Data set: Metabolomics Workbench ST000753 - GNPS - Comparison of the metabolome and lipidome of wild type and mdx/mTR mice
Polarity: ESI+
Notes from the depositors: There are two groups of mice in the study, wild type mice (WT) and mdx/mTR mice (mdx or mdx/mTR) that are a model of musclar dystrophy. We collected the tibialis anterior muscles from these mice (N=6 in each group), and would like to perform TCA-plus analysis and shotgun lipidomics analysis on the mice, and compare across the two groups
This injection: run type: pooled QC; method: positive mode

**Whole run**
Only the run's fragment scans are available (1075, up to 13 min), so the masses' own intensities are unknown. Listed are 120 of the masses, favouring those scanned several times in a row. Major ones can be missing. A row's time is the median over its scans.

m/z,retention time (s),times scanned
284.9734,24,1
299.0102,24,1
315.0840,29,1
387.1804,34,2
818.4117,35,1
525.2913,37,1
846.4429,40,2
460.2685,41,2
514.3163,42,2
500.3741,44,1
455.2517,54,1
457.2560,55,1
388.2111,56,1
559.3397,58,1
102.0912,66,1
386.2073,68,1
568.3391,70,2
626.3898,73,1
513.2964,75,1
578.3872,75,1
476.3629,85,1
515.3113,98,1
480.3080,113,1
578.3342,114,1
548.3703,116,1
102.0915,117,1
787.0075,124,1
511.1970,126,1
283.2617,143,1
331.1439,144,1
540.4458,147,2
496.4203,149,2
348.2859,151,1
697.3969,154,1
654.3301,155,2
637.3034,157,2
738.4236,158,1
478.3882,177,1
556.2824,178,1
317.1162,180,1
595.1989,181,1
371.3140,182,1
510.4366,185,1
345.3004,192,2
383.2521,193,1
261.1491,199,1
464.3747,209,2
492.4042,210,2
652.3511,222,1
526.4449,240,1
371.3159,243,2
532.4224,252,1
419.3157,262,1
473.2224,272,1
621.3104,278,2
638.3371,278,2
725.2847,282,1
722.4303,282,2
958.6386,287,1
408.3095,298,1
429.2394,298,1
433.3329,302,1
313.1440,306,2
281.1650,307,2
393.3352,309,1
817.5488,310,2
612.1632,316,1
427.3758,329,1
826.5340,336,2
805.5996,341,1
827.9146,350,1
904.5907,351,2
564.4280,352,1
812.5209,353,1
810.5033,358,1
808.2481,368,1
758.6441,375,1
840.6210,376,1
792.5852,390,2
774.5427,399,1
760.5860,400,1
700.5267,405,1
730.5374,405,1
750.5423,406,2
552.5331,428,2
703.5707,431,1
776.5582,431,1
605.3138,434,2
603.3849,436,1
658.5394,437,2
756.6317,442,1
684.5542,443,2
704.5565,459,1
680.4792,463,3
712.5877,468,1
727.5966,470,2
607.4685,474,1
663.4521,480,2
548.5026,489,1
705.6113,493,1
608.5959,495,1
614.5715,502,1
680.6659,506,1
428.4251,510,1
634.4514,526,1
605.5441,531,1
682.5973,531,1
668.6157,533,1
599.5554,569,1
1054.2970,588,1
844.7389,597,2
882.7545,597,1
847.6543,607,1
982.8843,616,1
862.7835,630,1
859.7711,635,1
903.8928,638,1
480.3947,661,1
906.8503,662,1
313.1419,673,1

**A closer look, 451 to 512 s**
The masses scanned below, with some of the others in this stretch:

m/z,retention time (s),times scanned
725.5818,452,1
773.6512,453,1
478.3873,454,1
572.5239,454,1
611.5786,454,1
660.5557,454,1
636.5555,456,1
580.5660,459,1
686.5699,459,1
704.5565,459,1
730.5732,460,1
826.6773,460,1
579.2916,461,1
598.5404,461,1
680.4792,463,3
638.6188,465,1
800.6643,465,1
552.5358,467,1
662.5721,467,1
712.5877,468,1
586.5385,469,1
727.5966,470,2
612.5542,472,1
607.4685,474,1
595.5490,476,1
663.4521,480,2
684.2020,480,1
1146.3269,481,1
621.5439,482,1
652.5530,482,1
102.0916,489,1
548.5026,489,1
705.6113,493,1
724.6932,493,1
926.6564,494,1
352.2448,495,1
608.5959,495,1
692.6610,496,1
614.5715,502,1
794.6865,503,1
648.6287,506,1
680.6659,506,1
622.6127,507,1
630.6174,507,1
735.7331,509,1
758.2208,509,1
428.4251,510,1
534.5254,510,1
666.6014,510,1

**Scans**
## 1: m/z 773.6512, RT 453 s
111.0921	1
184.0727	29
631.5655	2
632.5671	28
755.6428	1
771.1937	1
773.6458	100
Lipid: SM 39:1;O2 (C44H89N2O6P, [M+H]+). Sum composition; the individual chains are not resolved.
Fragment ions:
  m/z 184.0727 C5H15NO4P+
  m/z 755.6428 C44H88N2O5P+ (H2O lost)
  m/z 773.6458 precursor

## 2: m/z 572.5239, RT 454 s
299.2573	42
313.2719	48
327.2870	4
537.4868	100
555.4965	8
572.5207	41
[M+NH4]+ of DG 15:0_16:0, C34H66O5 (rule-based lipid annotation).
Fragment ions:
  m/z 299.2573 C18H35O3+
  m/z 313.2719 C19H37O3+
  m/z 537.4868 C34H65O4+ (H2O + NH3 lost)
  m/z 555.4965 C34H67O5+ (NH3 lost)
  m/z 572.5207 precursor

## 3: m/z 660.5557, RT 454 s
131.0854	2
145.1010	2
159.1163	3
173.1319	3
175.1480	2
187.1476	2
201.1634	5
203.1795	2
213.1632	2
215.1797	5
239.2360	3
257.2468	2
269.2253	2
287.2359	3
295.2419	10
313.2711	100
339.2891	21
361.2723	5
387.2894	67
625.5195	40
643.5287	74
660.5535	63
[M+NH4]+ of DG 16:0_22:5, C41H70O5 (rule-based lipid annotation).
Fragment ions:
  m/z 201.1634 C15H21+
  m/z 215.1797 C16H23+
  m/z 295.2419 C22H31+
  m/z 313.2711 C19H37O3+
  m/z 339.2891 C21H39O3+
  m/z 361.2723 C23H37O3+
  m/z 387.2894 C25H39O3+
  m/z 625.5195 C41H69O4+ (H2O + NH3 lost)
  m/z 643.5287 C41H71O5+ (NH3 lost)
  m/z 660.5535 precursor

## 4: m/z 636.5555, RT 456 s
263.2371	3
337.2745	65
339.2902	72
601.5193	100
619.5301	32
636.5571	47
Lipid: DG 18:1_18:2 (C39H70O5, [M+NH4]+).
Fragment ions:
  m/z 337.2745 C21H37O3+
  m/z 339.2902 C21H39O3+
  m/z 601.5193 C39H69O4+ (H2O + NH3 lost)
  m/z 619.5301 C39H71O5+ (NH3 lost)
  m/z 636.5571 precursor

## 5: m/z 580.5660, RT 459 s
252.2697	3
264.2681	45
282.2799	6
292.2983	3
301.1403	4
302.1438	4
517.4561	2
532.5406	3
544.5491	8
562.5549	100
Cer 18:1;O2/19:0, C37H73NO3, [M+H]+; ceramide by its class-specific fragments.
Fragment ions:
  m/z 264.2681 C18H34N+
  m/z 282.2799 C18H36NO+
  m/z 562.5549 C37H72NO2+ (H2O lost)

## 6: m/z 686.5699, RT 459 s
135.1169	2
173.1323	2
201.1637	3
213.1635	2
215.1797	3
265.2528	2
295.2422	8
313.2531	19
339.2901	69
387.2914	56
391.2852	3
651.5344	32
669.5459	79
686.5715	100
Level 3: DG 18:1_22:5 | C43H72O5 | [M+NH4]+.
Fragment ions:
  m/z 201.1637 C15H21+
  m/z 215.1797 C16H23+
  m/z 295.2422 C22H31+
  m/z 313.2531 C22H33O+
  m/z 339.2901 C21H39O3+
  m/z 651.5344 C43H71O4+ (H2O + NH3 lost)
  m/z 669.5459 C43H73O5+ (NH3 lost)
  m/z 686.5715 precursor

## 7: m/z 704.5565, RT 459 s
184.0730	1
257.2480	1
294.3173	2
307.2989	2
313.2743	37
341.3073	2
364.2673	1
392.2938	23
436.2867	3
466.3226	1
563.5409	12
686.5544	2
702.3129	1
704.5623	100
Tentative: PE O-34:1 (C39H78NO7P, [M+H]+). Compound class: ether phosphatidylethanolamine.
Fragment ions:
  m/z 184.0730 C5H15NO4P+
  m/z 257.2480 C16H33O2+
  m/z 313.2743 C19H37O3+
  m/z 392.2938 C20H43NO4P+
  m/z 704.5623 precursor

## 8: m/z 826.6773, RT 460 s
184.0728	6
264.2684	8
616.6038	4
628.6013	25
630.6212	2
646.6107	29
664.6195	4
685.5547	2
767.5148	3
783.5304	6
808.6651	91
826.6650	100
Likely formula C48H91NO9 ([M+H]+, ion C48H92NO9+). Estimated probability 0.99.
Fragment ions:
  m/z 264.2684 C18H34N+
  m/z 616.6038 C41H78NO2+
  m/z 628.6013 C42H78NO2+ (C6H14O7 lost)
  m/z 646.6107 C42H80NO3+ (C6H12O6 lost)
  m/z 664.6195 C42H82NO4+ (C6H10O5 lost)
  m/z 808.6651 C48H90NO8+ (H2O lost)
  m/z 826.6650 precursor

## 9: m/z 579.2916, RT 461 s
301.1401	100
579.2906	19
Ion formula C32H44NaO8+; adduct and structure open. Estimated probability 0.94.
Fragment ions:
  m/z 301.1401 C16H22NaO4+
  m/z 579.2906 precursor

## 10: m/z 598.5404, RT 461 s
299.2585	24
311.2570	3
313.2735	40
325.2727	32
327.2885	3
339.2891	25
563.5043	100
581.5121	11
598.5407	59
Lipid: DG 33:1 (C36H68O5, [M+NH4]+).
Fragment ions:
  m/z 299.2585 C18H35O3+
  m/z 313.2735 C19H37O3+
  m/z 325.2727 C20H37O3+
  m/z 339.2891 C21H39O3+
  m/z 563.5043 C36H67O4+ (H2O + NH3 lost)
  m/z 581.5121 C36H69O5+ (NH3 lost)
  m/z 598.5407 precursor

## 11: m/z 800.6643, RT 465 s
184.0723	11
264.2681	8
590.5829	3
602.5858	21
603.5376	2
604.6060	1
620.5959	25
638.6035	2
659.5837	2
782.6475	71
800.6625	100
Likely formula C46H89NO9 ([M+H]+, ion C46H90NO9+). Estimated probability 1.00. Likely class: Fatty Acyls.
Fragment ions:
  m/z 264.2681 C18H34N+
  m/z 590.5829 C39H76NO2+
  m/z 602.5858 C40H76NO2+ (C6H14O7 lost)
  m/z 620.5959 C40H78NO3+ (C6H12O6 lost)
  m/z 782.6475 C46H88NO8+ (H2O lost)
  m/z 800.6625 precursor

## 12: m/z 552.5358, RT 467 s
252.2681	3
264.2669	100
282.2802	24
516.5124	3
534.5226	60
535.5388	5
[M+H]+ of Cer 18:1;O2/17:0, C35H69NO3 (rule-based lipid annotation).
Fragment ions:
  m/z 264.2669 C18H34N+
  m/z 282.2802 C18H36NO+
  m/z 534.5226 C35H68NO2+ (H2O lost)

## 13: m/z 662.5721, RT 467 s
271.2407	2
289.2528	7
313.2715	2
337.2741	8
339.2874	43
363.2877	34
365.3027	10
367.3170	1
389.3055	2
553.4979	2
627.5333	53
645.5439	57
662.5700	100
[M+NH4]+ of DG 18:1_20:3, C41H72O5 (rule-based lipid annotation).
Fragment ions:
  m/z 289.2528 C20H33O+
  m/z 337.2741 C21H37O3+
  m/z 339.2874 C21H39O3+
  m/z 363.2877 C23H39O3+
  m/z 365.3027 C23H41O3+
  m/z 627.5333 C41H71O4+ (H2O + NH3 lost)
  m/z 645.5439 C41H73O5+ (NH3 lost)
  m/z 662.5700 precursor

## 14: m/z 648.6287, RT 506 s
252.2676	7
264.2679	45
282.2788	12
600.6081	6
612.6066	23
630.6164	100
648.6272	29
The fragments point to ceramide: Cer 18:1;O2/24:1, C42H81NO3, [M+H]+. Double-bond positions are not determined.
Fragment ions:
  m/z 252.2676 C17H34N+
  m/z 264.2679 C18H34N+
  m/z 282.2788 C18H36NO+
  m/z 600.6081 C41H78NO+ (CH4O2 lost)
  m/z 612.6066 C42H78NO+ (2 H2O lost)
  m/z 630.6164 C42H80NO2+ (H2O lost)
  m/z 648.6272 precursor

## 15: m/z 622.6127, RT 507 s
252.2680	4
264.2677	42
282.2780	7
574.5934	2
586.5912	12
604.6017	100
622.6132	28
The fragments point to ceramide: Cer 18:1;O2/22:0, C40H79NO3, [M+H]+.
Fragment ions:
  m/z 252.2680 C17H34N+
  m/z 264.2677 C18H34N+
  m/z 282.2780 C18H36NO+
  m/z 586.5912 C40H76NO+ (2 H2O lost)
  m/z 604.6017 C40H78NO2+ (H2O lost)
  m/z 622.6132 precursor

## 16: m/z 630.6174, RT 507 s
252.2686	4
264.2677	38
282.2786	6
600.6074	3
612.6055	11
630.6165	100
Appears at about the same time as scan 14, and the two masses fit one molecule, C42H81NO3, as [M+H]+ there and [M+H-H2O]+ here. So this ion is probably C42H80NO2+.
Fragment ions:
  m/z 252.2686 C17H34N+
  m/z 264.2677 C18H34N+
  m/z 282.2786 C18H36NO+
  m/z 600.6074 C41H78NO+ (CH2O lost)
  m/z 612.6055 C42H78NO+ (H2O lost)
  m/z 630.6165 precursor

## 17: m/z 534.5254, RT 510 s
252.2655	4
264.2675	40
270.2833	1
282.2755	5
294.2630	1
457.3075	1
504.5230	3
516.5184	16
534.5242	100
Cer 18:1;O2/17:0, C35H69NO3, [M+H-H2O]+; ceramide by its class-specific fragments.
Fragment ions:
  m/z 264.2675 C18H34N+
  m/z 534.5242 precursor

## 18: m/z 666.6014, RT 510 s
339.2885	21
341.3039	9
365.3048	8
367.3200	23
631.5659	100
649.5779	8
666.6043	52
diacylglycerol; DG 38:2; C41H76O5; [M+NH4]+.
Fragment ions:
  m/z 339.2885 C21H39O3+
  m/z 341.3039 C21H41O3+
  m/z 365.3048 C23H41O3+
  m/z 367.3200 C23H43O3+
  m/z 631.5659 C41H75O4+ (H2O + NH3 lost)
  m/z 649.5779 C41H77O5+ (NH3 lost)
  m/z 666.6043 precursor

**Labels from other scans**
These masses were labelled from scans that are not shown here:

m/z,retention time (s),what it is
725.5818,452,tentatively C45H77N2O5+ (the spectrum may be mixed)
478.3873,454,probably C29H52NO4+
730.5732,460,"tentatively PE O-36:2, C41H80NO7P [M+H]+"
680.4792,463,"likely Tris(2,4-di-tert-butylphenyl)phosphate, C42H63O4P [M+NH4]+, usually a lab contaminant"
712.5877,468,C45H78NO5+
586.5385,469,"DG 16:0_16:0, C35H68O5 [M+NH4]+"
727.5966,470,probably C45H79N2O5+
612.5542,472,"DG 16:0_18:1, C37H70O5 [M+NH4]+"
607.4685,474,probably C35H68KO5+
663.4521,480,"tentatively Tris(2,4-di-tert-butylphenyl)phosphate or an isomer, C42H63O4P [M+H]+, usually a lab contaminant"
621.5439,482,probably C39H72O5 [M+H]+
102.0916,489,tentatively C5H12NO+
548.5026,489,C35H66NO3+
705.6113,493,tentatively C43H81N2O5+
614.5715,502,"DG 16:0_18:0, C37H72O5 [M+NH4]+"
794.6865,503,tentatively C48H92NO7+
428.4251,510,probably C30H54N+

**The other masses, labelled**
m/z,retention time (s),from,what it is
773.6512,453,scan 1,"SM 39:1;O2, C44H89N2O6P [M+H]+"
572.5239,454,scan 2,"DG 15:0_16:0, C34H66O5 [M+NH4]+"
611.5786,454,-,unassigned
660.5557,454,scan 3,"DG 16:0_22:5, C41H70O5 [M+NH4]+"
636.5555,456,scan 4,"DG 18:1_18:2, C39H70O5 [M+NH4]+"
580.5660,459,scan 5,"Cer 18:1;O2/19:0, C37H73NO3 [M+H]+"
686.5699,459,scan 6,"DG 18:1_22:5, C43H72O5 [M+NH4]+"
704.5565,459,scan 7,"tentatively PE O-34:1 or an isomer, C39H78NO7P [M+H]+"
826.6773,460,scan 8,probably C48H91NO9 [M+H]+
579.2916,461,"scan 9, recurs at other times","C32H44NaO8+ (perhaps background, or a peak's tail)"
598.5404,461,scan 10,"DG 33:1, C36H68O5 [M+NH4]+"
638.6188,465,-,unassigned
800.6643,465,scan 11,probably C46H89NO9 [M+H]+
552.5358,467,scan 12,"Cer 18:1;O2/17:0, C35H69NO3 [M+H]+"
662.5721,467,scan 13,"DG 18:1_20:3, C41H72O5 [M+NH4]+"
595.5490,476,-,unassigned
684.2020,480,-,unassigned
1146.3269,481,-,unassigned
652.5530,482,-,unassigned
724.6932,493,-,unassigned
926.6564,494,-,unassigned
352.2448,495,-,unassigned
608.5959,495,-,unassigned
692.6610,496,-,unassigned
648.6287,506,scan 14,"Cer 18:1;O2/24:1, C42H81NO3 [M+H]+"
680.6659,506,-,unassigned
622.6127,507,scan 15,"Cer 18:1;O2/22:0, C40H79NO3 [M+H]+"
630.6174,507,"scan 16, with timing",probably [M+H-H2O]+ of the molecule that gives 648.6287 (Cer 18:1;O2/24:1)
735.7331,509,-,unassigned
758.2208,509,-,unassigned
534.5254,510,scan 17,"Cer 18:1;O2/17:0, C35H69NO3 [M+H-H2O]+"
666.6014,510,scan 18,"DG 38:2, C41H76O5 [M+NH4]+"

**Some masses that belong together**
- At 506 s, 2 masses probably come from one molecule, Cer 18:1;O2/24:1 (C42H81NO3): 648.6287 [M+H]+ and 630.6174 [M+H-H2O]+.